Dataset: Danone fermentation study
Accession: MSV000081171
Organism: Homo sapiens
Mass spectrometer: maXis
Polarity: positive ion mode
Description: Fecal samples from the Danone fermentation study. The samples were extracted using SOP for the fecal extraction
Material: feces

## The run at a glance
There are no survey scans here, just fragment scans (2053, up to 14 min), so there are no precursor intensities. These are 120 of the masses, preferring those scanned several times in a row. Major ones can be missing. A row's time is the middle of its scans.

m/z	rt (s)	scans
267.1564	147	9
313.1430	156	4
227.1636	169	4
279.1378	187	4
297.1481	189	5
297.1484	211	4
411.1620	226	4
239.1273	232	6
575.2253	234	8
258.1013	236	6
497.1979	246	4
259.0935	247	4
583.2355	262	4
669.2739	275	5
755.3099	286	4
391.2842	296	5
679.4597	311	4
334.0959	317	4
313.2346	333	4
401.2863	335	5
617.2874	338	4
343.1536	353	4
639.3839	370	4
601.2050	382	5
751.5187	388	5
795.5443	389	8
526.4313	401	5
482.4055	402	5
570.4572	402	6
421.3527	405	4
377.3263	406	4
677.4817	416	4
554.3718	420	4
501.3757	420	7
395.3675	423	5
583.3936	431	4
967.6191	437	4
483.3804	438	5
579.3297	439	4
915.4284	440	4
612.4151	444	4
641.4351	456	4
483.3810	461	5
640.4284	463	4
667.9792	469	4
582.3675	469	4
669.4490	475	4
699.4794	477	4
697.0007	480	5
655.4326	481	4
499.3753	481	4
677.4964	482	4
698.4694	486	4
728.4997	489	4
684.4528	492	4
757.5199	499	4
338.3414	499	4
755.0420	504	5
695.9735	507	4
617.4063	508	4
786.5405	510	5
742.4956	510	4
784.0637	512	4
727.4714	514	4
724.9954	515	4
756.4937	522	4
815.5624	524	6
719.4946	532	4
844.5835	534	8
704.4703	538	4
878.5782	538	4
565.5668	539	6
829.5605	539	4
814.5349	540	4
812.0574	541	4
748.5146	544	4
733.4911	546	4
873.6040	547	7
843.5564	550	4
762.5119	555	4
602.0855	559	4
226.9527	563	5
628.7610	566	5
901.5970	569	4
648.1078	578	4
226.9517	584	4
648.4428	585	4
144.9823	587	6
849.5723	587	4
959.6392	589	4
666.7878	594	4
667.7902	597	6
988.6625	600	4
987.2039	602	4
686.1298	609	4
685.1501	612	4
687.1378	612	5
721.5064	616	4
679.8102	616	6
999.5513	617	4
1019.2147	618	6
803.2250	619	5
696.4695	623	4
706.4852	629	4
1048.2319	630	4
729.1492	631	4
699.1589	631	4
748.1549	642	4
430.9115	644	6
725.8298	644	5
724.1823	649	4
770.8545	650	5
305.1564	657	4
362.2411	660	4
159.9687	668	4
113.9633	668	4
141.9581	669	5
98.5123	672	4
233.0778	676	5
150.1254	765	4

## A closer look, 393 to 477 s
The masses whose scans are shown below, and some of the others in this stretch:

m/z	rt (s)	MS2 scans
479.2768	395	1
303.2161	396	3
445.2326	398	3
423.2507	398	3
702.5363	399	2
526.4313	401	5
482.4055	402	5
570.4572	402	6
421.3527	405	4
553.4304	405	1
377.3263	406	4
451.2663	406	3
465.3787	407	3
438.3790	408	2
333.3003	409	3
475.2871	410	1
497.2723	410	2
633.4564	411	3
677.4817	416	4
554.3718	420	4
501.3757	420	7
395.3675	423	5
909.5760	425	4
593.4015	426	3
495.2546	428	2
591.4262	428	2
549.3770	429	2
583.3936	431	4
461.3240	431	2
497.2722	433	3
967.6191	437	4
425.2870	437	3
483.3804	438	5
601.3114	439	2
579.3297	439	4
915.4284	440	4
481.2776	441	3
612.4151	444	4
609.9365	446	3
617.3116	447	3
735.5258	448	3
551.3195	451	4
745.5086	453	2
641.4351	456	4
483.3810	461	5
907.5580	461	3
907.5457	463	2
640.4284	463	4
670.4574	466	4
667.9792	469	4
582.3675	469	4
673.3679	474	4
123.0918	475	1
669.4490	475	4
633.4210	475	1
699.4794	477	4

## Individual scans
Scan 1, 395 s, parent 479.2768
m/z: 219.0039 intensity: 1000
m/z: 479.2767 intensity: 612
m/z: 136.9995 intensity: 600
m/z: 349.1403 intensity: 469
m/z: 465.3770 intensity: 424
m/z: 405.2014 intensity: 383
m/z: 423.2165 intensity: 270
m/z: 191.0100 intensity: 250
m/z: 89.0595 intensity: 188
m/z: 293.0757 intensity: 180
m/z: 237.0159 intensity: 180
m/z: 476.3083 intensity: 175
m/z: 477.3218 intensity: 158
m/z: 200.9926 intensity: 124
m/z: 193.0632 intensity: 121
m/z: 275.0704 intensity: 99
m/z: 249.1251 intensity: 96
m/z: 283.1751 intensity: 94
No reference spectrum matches. Formula: undetermined. Low-mass fragments fit 89.0595 C4H9O2+.

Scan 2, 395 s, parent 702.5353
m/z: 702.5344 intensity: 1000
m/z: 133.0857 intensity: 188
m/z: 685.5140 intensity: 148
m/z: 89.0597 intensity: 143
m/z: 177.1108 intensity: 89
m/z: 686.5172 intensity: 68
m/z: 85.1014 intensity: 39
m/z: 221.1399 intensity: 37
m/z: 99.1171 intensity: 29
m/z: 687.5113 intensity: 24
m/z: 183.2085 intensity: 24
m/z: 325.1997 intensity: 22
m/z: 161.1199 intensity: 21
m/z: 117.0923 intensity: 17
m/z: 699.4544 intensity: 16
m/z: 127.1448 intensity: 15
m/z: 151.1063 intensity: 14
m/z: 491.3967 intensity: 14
Ion formula probably C35H76NO12+. A better scan would help confirm this. (p = 0.73).
Peak formulas, by exact mass:
- m/z 85.1014 C6H13+
- m/z 89.0597 C4H9O2+
- m/z 99.1171 C7H15+
- m/z 133.0857 C6H13O3+
- m/z 161.1199 C11H15N+•
- m/z 221.1399 C13H19NO2+•
- m/z 325.1997 C18H29O5+
- m/z 702.5344 C35H76NO12+ (precursor)
Possible structures for C35H72O12 [M+NH4]+ (probability):
- CCCCCCCCCCCCCOCCOCCOCCOCCOCCOCCOCCOCCOCCOCCOCCO: 13%
- none of these: 87%

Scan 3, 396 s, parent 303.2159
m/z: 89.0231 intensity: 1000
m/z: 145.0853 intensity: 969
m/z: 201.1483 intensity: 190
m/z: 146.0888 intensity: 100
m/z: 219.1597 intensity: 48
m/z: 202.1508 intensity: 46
[M+H]+ of C16H30O5, probably dibutyl 2-butoxybutanedioate, CCCCOC(=O)CC(OCCCC)C(=O)OCCCC. (p = 0.72).
Peak formulas, by exact mass:
- m/z 89.0231 C3H5O3+
- m/z 145.0853 C7H13O3+ loss of C9H18O2
- m/z 201.1483 C11H21O3+ loss of C5H10O2
- m/z 219.1597 C11H23O4+ loss of C5H8O
Possible structures for C16H30O5 [M+H]+ (probability):
- dibutyl 2-butoxybutanedioate, CCCCOC(=O)CC(OCCCC)C(=O)OCCCC: 72%
- bis(2-methylpropyl) 2-(2-methylpropoxy)butanedioate, CC(C)COC(=O)CC(OCC(C)C)C(=O)OCC(C)C: 3%
- none of these: 25%

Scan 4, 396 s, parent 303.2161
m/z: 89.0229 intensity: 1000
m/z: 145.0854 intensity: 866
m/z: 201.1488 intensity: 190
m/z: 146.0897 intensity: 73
[M+H]+ of C16H30O5, probably dibutyl 2-butoxybutanedioate, CCCCOC(=O)CC(OCCCC)C(=O)OCCCC. (p = 0.72).
Peak formulas, by exact mass:
- m/z 89.0229 C3H5O3+
- m/z 145.0854 C7H13O3+ loss of C9H18O2
- m/z 201.1488 C11H21O3+ loss of C5H10O2
Possible structures for C16H30O5 [M+H]+ (probability):
- dibutyl 2-butoxybutanedioate, CCCCOC(=O)CC(OCCCC)C(=O)OCCCC: 72%
- bis(2-methylpropyl) 2-(2-methylpropoxy)butanedioate, CC(C)COC(=O)CC(OCC(C)C)C(=O)OCC(C)C: 3%
- none of these: 25%

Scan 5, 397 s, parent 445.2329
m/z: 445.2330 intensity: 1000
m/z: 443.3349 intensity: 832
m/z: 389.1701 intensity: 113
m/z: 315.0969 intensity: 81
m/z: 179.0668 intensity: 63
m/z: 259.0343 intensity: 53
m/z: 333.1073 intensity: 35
Ion formula probably C20H39NaO7P+.

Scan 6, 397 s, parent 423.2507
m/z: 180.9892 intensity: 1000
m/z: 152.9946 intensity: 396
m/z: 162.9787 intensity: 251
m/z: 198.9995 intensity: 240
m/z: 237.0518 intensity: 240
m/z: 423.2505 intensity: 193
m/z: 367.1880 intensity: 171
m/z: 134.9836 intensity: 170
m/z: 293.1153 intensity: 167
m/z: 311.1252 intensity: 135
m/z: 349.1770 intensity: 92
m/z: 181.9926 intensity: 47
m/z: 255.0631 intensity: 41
[M+H]+ of C20H39O7P; best candidate, uncertain: dibutyl 2-dibutoxyphosphorylbutanedioate, CCCCOC(=O)CC(C(=O)OCCCC)P(=O)(OCCCC)OCCCC. (p = 0.61).
Peak formulas, by exact mass:
- m/z 134.9836 C3H4O4P+
- m/z 152.9946 C3H6O5P+
- m/z 162.9787 C4H4O5P+
- m/z 180.9892 C4H6O6P+
- m/z 198.9995 C4H8O7P+
- m/z 237.0518 C8H14O6P+ loss of C12H26O
- m/z 255.0631 C8H16O7P+ loss of C12H24
- m/z 293.1153 C12H22O6P+ loss of C8H18O
- m/z 311.1252 C12H24O7P+ loss of C8H16
- m/z 349.1770 C16H30O6P+ loss of C4H10O
- m/z 367.1880 C16H32O7P+ loss of C4H8
- m/z 423.2505 C20H40O7P+ (precursor)
Possible structures for C20H39O7P [M+H]+ (probability):
- dibutyl 2-dibutoxyphosphorylbutanedioate, CCCCOC(=O)CC(C(=O)OCCCC)P(=O)(OCCCC)OCCCC: 61%
- none of these: 39%

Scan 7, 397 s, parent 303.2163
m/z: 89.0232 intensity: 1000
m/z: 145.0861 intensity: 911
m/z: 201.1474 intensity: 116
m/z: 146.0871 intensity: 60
[M+H]+ of C16H30O5, probably dibutyl 2-butoxybutanedioate, CCCCOC(=O)CC(OCCCC)C(=O)OCCCC. (p = 0.72).
Peak formulas, by exact mass:
- m/z 89.0232 C3H5O3+
- m/z 145.0861 C7H13O3+ loss of C9H18O2
- m/z 201.1474 C11H21O3+ loss of C5H10O2
Possible structures for C16H30O5 [M+H]+ (probability):
- dibutyl 2-butoxybutanedioate, CCCCOC(=O)CC(OCCCC)C(=O)OCCCC: 72%
- bis(2-methylpropyl) 2-(2-methylpropoxy)butanedioate, CC(C)COC(=O)CC(OCC(C)C)C(=O)OCC(C)C: 3%
- none of these: 25%

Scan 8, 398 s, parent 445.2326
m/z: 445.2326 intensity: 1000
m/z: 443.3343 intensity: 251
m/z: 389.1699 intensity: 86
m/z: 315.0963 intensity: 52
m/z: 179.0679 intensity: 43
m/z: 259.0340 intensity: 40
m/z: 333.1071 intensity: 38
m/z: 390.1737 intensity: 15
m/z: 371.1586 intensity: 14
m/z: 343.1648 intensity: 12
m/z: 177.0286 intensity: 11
Appears at about the same time as scan 6, and together they fit one molecule, C20H39O7P, as [M+H]+ there and [M+Na]+ here. So this ion is probably C20H39NaO7P+.
Peak formulas, by exact mass:
- m/z 177.0286 C4H11NaO4P+
- m/z 179.0679 C8H12NaO3+
- m/z 259.0340 C8H13NaO6P+ loss of C12H26O
- m/z 315.0963 C12H21NaO6P+ loss of C8H18O
- m/z 333.1071 C12H23NaO7P+ loss of C8H16
- m/z 371.1586 C16H29NaO6P+ loss of C4H10O
- m/z 389.1699 C16H31NaO7P+ loss of C4H8
- m/z 445.2326 C20H39NaO7P+ (precursor)

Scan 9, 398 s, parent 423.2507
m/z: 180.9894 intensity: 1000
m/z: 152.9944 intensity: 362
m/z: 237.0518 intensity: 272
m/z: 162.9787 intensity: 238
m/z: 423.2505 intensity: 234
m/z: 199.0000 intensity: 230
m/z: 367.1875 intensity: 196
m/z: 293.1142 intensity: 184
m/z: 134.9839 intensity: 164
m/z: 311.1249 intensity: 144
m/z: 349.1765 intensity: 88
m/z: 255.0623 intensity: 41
[M+H]+ of C20H39O7P, probably dibutyl 2-dibutoxyphosphorylbutanedioate, CCCCOC(=O)CC(C(=O)OCCCC)P(=O)(OCCCC)OCCCC. (p = 0.76).
Peak formulas, by exact mass:
- m/z 134.9839 C3H4O4P+
- m/z 152.9944 C3H6O5P+
- m/z 162.9787 C4H4O5P+
- m/z 180.9894 C4H6O6P+
- m/z 199.0000 C4H8O7P+
- m/z 237.0518 C8H14O6P+ loss of C12H26O
- m/z 255.0623 C8H16O7P+ loss of C12H24
- m/z 293.1142 C12H22O6P+ loss of C8H18O
- m/z 311.1249 C12H24O7P+ loss of C8H16
- m/z 349.1765 C16H30O6P+ loss of C4H10O
- m/z 367.1875 C16H32O7P+ loss of C4H8
- m/z 423.2505 C20H40O7P+ (precursor)
Possible structures for C20H39O7P [M+H]+ (probability):
- dibutyl 2-dibutoxyphosphorylbutanedioate, CCCCOC(=O)CC(C(=O)OCCCC)P(=O)(OCCCC)OCCCC: 76%
- none of these: 24%

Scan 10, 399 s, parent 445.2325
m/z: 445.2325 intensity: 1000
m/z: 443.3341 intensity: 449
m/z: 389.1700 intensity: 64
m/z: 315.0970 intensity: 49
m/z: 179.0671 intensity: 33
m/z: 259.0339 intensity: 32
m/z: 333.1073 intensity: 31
Comes out with scan 9, and together they fit one molecule, C20H39O7P, as [M+H]+ there and [M+Na]+ here. That would make the ion C20H39NaO7P+.

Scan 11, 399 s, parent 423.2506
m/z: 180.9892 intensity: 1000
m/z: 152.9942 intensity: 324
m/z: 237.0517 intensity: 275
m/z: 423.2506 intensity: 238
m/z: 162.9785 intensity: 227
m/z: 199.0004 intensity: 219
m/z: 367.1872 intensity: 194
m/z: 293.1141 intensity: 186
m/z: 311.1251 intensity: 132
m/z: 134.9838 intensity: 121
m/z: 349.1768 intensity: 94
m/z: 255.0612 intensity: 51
[M+H]+ of C20H39O7P, probably dibutyl 2-dibutoxyphosphorylbutanedioate, CCCCOC(=O)CC(C(=O)OCCCC)P(=O)(OCCCC)OCCCC. (p = 0.76).
Peak formulas, by exact mass:
- m/z 134.9838 C3H4O4P+
- m/z 152.9942 C3H6O5P+
- m/z 162.9785 C4H4O5P+
- m/z 180.9892 C4H6O6P+
- m/z 199.0004 C4H8O7P+
- m/z 237.0517 C8H14O6P+ loss of C12H26O
- m/z 255.0612 C8H16O7P+ loss of C12H24
- m/z 293.1141 C12H22O6P+ loss of C8H18O
- m/z 311.1251 C12H24O7P+ loss of C8H16
- m/z 349.1768 C16H30O6P+ loss of C4H10O
- m/z 367.1872 C16H32O7P+ loss of C4H8
- m/z 423.2506 C20H40O7P+ (precursor)
Possible structures for C20H39O7P [M+H]+ (probability):
- dibutyl 2-dibutoxyphosphorylbutanedioate, CCCCOC(=O)CC(C(=O)OCCCC)P(=O)(OCCCC)OCCCC: 76%
- none of these: 24%

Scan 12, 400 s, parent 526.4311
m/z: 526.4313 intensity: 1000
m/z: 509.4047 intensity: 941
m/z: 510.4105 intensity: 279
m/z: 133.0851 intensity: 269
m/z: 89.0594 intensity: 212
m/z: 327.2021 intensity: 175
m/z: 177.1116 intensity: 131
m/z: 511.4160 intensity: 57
Ion C27H60NO8+, likely [M+NH4]+ of C27H56O8; structure open. (p = 0.92). Class: Organooxygen compounds.
Peak formulas, by exact mass:
- m/z 327.2021 C14H31O8+ loss of C13H29N
- m/z 509.4047 C27H57O8+ loss of NH3
- m/z 526.4313 C27H60NO8+ (precursor)
Possible structures for C27H56O8 [M+NH4]+ (probability):
- CCCCCCCCCCCCCOCCOCCOCCOCCOCCOCCOCCO: 23%
- CC(C)CCCCCCCCCCOCCOCCOCCOCCOCCOCCOCCO: 16%
- none of these: 61%

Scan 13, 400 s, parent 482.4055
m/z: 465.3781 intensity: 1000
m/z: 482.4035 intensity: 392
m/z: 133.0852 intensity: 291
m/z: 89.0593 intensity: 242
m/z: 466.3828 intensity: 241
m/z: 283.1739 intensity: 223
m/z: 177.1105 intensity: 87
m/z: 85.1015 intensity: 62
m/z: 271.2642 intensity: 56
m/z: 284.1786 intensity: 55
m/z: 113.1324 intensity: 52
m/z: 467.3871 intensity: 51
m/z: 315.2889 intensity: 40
Ion C25H56NO7+, likely [M+NH4]+ of C25H52O7; structure open. (p = 0.90). Class: Organooxygen compounds.
Peak formulas, by exact mass:
- m/z 85.1015 C6H13+
- m/z 113.1324 C8H17+
- m/z 283.1739 C12H27O7+ loss of C13H29N
- m/z 465.3781 C25H53O7+ loss of NH3
- m/z 482.4035 C25H56NO7+ (precursor)
Possible structures for C25H52O7 [M+NH4]+ (probability):
- CCCCCCCCCCCCCOCCOCCOCCOCCOCCOCCO: 33%
- CC(C)CCCCCCCCCCOCCOCCOCCOCCOCCOCCO: 15%
- none of these: 52%

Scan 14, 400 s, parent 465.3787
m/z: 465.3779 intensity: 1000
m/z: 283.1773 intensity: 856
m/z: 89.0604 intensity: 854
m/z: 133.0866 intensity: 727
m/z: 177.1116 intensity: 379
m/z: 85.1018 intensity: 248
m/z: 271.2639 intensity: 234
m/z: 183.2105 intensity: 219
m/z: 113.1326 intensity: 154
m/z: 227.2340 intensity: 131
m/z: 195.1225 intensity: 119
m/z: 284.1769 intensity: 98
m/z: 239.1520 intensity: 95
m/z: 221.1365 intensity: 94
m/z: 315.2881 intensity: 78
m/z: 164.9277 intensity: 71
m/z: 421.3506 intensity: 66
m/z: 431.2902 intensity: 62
Ion C25H53O7+, likely [M+H]+ of C25H52O7; structure open. (p = 0.98).
Peak formulas, by exact mass:
- m/z 85.1018 C6H13+
- m/z 113.1326 C8H17+
- m/z 183.2105 C13H27+
- m/z 195.1225 C8H19O5+
- m/z 271.2639 C17H35O2+ loss of C8H18O5
- m/z 315.2881 C19H39O3+ loss of C6H14O4
- m/z 421.3506 C23H49O6+ loss of C2H4O
- m/z 465.3779 C25H53O7+ (precursor)
Possible structures for C25H52O7 [M+H]+ (probability):
- CCCCCCCCCCCCCOCCOCCOCCOCCOCCOCCO: 34%
- CC(C)CCCCCCCCCCOCCOCCOCCOCCOCCOCCO: 13%
- none of these: 53%

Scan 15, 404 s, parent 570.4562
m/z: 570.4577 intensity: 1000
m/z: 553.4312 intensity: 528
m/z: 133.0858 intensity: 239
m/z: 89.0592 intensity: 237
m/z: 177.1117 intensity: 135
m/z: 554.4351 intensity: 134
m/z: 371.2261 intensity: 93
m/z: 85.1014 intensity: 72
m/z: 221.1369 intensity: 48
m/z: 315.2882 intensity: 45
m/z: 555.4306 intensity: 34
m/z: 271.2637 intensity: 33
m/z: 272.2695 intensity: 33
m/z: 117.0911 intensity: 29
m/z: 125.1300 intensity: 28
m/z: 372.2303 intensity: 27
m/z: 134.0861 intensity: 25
Ion C29H64NO9+, likely [M+NH4]+ of C29H60O9; structure open. (p = 0.95). Class: Organooxygen compounds.
Peak formulas, by exact mass:
- m/z 85.1014 C6H13+
- m/z 89.0592 C4H9O2+
- m/z 117.0911 C6H13O2+
- m/z 133.0858 C6H13O3+
- m/z 177.1117 C8H17O4+
- m/z 221.1369 C10H21O5+
- m/z 271.2637 C17H35O2+
- m/z 371.2261 C16H35O9+ loss of C13H29N
- m/z 553.4312 C29H61O9+ loss of NH3
- m/z 570.4577 C29H64NO9+ (precursor)
Possible structures for C29H60O9 [M+NH4]+ (probability):
- CCCCCCCCCCCCCOCCOCCOCCOCCOCCOCCOCCOCCO: 33%
- CC(C)CCCCCCCCCCOCCOCCOCCOCCOCCOCCOCCOCCO: 7%
- none of these: 60%

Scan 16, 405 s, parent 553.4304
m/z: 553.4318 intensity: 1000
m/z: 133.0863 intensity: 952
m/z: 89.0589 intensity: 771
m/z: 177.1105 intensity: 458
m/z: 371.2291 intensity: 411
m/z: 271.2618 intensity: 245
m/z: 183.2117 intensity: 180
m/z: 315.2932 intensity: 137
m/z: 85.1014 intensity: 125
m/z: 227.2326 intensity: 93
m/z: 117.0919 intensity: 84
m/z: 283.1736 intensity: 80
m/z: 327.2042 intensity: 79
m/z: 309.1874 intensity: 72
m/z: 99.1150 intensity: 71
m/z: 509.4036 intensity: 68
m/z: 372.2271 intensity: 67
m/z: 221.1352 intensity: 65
Comes out with scan 15, and the two masses fit one molecule, C29H60O9, as [M+NH4]+ there and [M+H]+ here. The ion is then C29H61O9+.
Peak formulas, by exact mass:
- m/z 85.1014 C6H13+
- m/z 89.0589 C4H9O2+
- m/z 133.0863 C6H13O3+
- m/z 271.2618 C17H35O2+
- m/z 283.1736 C12H27O7+
- m/z 371.2291 C16H35O9+ loss of C13H26
- m/z 509.4036 C27H57O8+ loss of C2H4O
- m/z 553.4318 C29H61O9+ (precursor)
Possible structures for C29H60O9 [M+H]+ (probability):
- CCCCCCCCCCCCCOCCOCCOCCOCCOCCOCCOCCOCCO: 36%
- CC(C)CCCCCCCCCCOCCOCCOCCOCCOCCOCCOCCOCCO: 5%
- none of these: 59%

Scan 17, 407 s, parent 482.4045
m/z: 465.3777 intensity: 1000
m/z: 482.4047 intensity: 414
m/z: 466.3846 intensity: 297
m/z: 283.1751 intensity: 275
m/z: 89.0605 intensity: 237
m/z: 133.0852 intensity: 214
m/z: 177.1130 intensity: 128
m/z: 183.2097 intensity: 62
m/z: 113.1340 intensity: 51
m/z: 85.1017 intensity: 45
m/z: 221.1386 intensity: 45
Ion C25H56NO7+, likely [M+NH4]+ of C25H52O7; structure open. (p = 0.90). Class: Organooxygen compounds.
Peak formulas, by exact mass:
- m/z 85.1017 C6H13+
- m/z 183.2097 C13H27+
- m/z 283.1751 C12H27O7+ loss of C13H29N
- m/z 465.3777 C25H53O7+ loss of NH3
- m/z 482.4047 C25H56NO7+ (precursor)
Possible structures for C25H52O7 [M+NH4]+ (probability):
- CCCCCCCCCCCCCOCCOCCOCCOCCOCCOCCO: 33%
- CC(C)CCCCCCCCCCOCCOCCOCCOCCOCCOCCO: 15%
- none of these: 52%

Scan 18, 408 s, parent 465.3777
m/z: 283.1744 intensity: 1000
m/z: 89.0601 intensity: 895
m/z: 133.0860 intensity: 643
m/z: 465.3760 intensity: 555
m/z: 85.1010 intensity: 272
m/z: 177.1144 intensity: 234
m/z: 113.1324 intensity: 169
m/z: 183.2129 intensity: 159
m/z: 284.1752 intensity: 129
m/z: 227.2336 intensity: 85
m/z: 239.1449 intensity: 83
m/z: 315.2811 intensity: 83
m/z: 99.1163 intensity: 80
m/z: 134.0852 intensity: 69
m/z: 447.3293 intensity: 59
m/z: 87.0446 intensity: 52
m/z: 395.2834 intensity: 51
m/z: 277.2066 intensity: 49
Ion C25H53O7+, likely [M+H]+ of C25H52O7; structure open. (p = 0.95).
Peak formulas, by exact mass:
- m/z 85.1010 C6H13+
- m/z 87.0446 C4H7O2+
- m/z 99.1163 C7H15+
- m/z 113.1324 C8H17+
- m/z 283.1744 C12H27O7+ loss of C13H26
- m/z 465.3760 C25H53O7+ (precursor)
Possible structures for C25H52O7 [M+H]+ (probability):
- CCCCCCCCCCCCCOCCOCCOCCOCCOCCOCCO: 34%
- CC(C)CCCCCCCCCCOCCOCCOCCOCCOCCOCCO: 13%
- none of these: 53%

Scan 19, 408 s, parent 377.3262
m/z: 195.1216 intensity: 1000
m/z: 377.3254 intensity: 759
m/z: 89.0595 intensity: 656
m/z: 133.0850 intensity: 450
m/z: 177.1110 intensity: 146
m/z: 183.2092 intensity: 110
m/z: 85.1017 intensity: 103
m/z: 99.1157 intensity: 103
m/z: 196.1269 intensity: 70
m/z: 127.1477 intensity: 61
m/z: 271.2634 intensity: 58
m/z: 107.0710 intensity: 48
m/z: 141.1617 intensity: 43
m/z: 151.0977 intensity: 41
Ion C21H45O5+, likely [M+H]+ of C21H44O5; structure open. (p = 0.97). Class: Organooxygen compounds.
Peak formulas, by exact mass:
- m/z 85.1017 C6H13+
- m/z 99.1157 C7H15+
- m/z 107.0710 C4H11O3+
- m/z 127.1477 C9H19+
- m/z 195.1216 C8H19O5+ loss of C13H26
- m/z 271.2634 C17H35O2+ loss of C4H10O3
- m/z 377.3254 C21H45O5+ (precursor)
Possible structures for C21H44O5 [M+H]+ (probability):
- 2-[2-[2-(2-tridecoxyethoxy)ethoxy]ethoxy]ethanol, CCCCCCCCCCCCCOCCOCCOCCOCCO: 43%
- 2-[2-[2-[2-(11-methyldodecoxy)ethoxy]ethoxy]ethoxy]ethanol, CC(C)CCCCCCCCCCOCCOCCOCCOCCO: 5%
- none of these: 52%

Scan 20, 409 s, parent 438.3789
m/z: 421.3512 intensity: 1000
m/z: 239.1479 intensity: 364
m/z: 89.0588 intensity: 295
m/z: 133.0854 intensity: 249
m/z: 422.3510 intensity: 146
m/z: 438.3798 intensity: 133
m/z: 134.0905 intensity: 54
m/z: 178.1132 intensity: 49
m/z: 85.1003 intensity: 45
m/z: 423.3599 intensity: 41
Ion C23H52NO6+, likely [M+NH4]+ of C23H48O6; structure open. (p = 0.94). Class: Organooxygen compounds.
Peak formulas, by exact mass:
- m/z 85.1003 C6H13+
- m/z 239.1479 C10H23O6+ loss of C13H29N
- m/z 421.3512 C23H49O6+ loss of NH3
- m/z 438.3798 C23H52NO6+ (precursor)

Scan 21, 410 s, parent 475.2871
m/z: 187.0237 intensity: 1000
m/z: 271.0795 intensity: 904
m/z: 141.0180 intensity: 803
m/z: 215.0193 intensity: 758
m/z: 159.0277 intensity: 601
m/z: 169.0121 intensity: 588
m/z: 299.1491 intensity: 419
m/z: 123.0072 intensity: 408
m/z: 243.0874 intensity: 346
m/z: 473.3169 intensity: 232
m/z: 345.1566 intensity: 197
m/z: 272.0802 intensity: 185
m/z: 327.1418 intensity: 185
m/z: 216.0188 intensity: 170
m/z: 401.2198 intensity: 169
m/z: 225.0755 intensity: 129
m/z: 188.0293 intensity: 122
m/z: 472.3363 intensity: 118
Ion C24H43O9+, likely [M+H]+ of C24H42O9; structure open. (p = 0.95). Class: Carboxylic acids and derivatives.
Peak formulas, by exact mass:
- m/z 141.0180 C6H5O4+
- m/z 159.0277 C6H7O5+
- m/z 169.0121 C7H5O5+
- m/z 187.0237 C7H7O6+
- m/z 215.0193 C8H7O7+
- m/z 225.0755 C11H13O5+
- m/z 243.0874 C11H15O6+
- m/z 299.1491 C15H23O6+ loss of C9H20O3
Possible structures for C24H42O9 [M+H]+ (probability):
- CCCCOC(=O)CC(C(=O)OCCCC)C(C(=O)OCCCC)C(O)C(=O)OCCCC (in silico): 15%
- none of these: 85%

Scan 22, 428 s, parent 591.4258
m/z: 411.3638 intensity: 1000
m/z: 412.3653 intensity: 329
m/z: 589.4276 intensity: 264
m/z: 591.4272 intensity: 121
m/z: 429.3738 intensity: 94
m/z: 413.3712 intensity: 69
Ion C35H59O7+, likely [M+H]+ of C35H58O7; structure open. (p = 0.94).
Peak formulas, by exact mass:
- m/z 411.3638 C29H47O+ loss of C6H12O6
- m/z 429.3738 C29H49O2+ loss of C6H10O5
- m/z 591.4272 C35H59O7+ (precursor)
Possible structures for C35H58O7 [M+H]+ (probability):
- CCC(CCC(C)C1CCC2C3C(=O)C=C4CC(OC5OC(CO)C(O)C(O)C5O)CCC4(C)C3CCC12C)C(C)C: 47%
- none of these: 53%

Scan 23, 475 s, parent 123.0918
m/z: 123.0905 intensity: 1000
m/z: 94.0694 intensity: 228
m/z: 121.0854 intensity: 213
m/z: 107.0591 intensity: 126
Ion C7H11N2+, likely [M+H]+ of C7H10N2; structure open.

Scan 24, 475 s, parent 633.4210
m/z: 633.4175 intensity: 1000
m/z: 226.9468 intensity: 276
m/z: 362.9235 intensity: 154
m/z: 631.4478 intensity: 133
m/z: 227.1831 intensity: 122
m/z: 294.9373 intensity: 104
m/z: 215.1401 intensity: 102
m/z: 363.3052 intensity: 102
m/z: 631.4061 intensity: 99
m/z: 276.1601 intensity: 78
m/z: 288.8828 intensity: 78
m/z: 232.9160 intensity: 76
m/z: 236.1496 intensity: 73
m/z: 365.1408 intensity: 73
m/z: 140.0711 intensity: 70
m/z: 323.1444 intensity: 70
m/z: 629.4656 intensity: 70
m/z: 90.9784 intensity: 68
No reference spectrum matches. Formula: undetermined. Low-mass fragments fit 140.0711 C7H10NO2+.

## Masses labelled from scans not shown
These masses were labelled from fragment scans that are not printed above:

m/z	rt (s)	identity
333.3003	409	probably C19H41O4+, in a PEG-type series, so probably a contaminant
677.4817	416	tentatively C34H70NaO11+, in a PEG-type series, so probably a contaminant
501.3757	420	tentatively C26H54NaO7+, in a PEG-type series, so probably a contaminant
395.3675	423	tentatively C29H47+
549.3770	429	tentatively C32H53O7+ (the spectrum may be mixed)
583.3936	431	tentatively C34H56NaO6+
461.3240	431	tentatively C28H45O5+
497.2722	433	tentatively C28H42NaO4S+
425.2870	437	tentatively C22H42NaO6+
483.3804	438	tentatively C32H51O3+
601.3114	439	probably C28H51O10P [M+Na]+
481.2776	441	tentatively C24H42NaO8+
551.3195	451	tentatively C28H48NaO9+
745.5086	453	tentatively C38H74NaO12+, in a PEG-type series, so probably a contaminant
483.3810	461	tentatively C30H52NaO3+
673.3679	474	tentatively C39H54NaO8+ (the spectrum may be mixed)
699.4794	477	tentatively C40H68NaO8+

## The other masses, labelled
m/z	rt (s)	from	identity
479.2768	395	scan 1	unknown
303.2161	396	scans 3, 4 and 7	likely dibutyl 2-butoxybutanedioate, C16H30O5 [M+H]+, usually a lab contaminant
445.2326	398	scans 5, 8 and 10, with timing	probably [M+Na]+ of the molecule that gives 423.2507 (likely dibutyl 2-dibutoxyphosphorylbutanedioate), usually a lab contaminant
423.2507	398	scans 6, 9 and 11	likely dibutyl 2-dibutoxyphosphorylbutanedioate, C20H39O7P [M+H]+, usually a lab contaminant
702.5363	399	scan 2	tentatively C35H76NO12+, in a PEG-type series, so probably a contaminant
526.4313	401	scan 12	probably C27H56O8 [M+NH4]+, in a PEG-type series, so probably a contaminant
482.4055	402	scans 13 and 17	probably C25H52O7 [M+NH4]+, in a PEG-type series, so probably a contaminant
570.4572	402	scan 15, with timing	probably [M+NH4]+ of the molecule that gives 553.4304 (C29H60O9), in a PEG-type series, so probably a contaminant
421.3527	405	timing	probably [M+H]+ of the molecule that gives 438.3790 (C23H48O6), in a PEG-type series, so probably a contaminant
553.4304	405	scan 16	probably C29H60O9 [M+H]+, in a PEG-type series, so probably a contaminant
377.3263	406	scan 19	probably C21H44O5 [M+H]+, in a PEG-type series, so probably a contaminant
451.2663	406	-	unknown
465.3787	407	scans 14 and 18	probably C25H52O7 [M+H]+, in a PEG-type series, so probably a contaminant
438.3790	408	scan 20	probably C23H48O6 [M+NH4]+, in a PEG-type series, so probably a contaminant
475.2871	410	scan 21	probably C24H42O9 [M+H]+
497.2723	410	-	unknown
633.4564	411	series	probably an ethoxylated polymer, in a series 44.026 Da apart in neutral mass
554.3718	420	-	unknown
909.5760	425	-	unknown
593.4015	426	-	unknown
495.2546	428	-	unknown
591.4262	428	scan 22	probably C35H58O7 [M+H]+
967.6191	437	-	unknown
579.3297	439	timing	probably [M+H]+ of the molecule that gives 601.3114 (C28H51O10P)
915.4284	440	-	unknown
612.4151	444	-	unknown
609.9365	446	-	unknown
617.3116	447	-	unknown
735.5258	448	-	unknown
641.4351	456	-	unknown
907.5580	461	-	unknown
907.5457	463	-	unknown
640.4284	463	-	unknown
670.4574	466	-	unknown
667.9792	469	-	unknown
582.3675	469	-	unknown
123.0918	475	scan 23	probably C7H10N2 [M+H]+
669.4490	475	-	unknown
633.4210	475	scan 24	unknown

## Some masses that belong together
- At 398 s, 2 masses probably come from one molecule, likely dibutyl 2-dibutoxyphosphorylbutanedioate (C20H39O7P), usually a lab contaminant: 423.2507 [M+H]+ and 445.2326 [M+Na]+.
- At 405 s, 2 masses probably come from one molecule, C29H60O9, in a PEG-type series, so probably a contaminant: 553.4304 [M+H]+ and 570.4572 [M+NH4]+.
- At 408 s, 2 masses probably come from one molecule, C23H48O6, in a PEG-type series, so probably a contaminant: 438.3790 [M+NH4]+ and 421.3527 [M+H]+.
- At 439 s, 2 masses probably come from one molecule, C28H51O10P: 601.3114 [M+Na]+ and 579.3297 [M+H]+.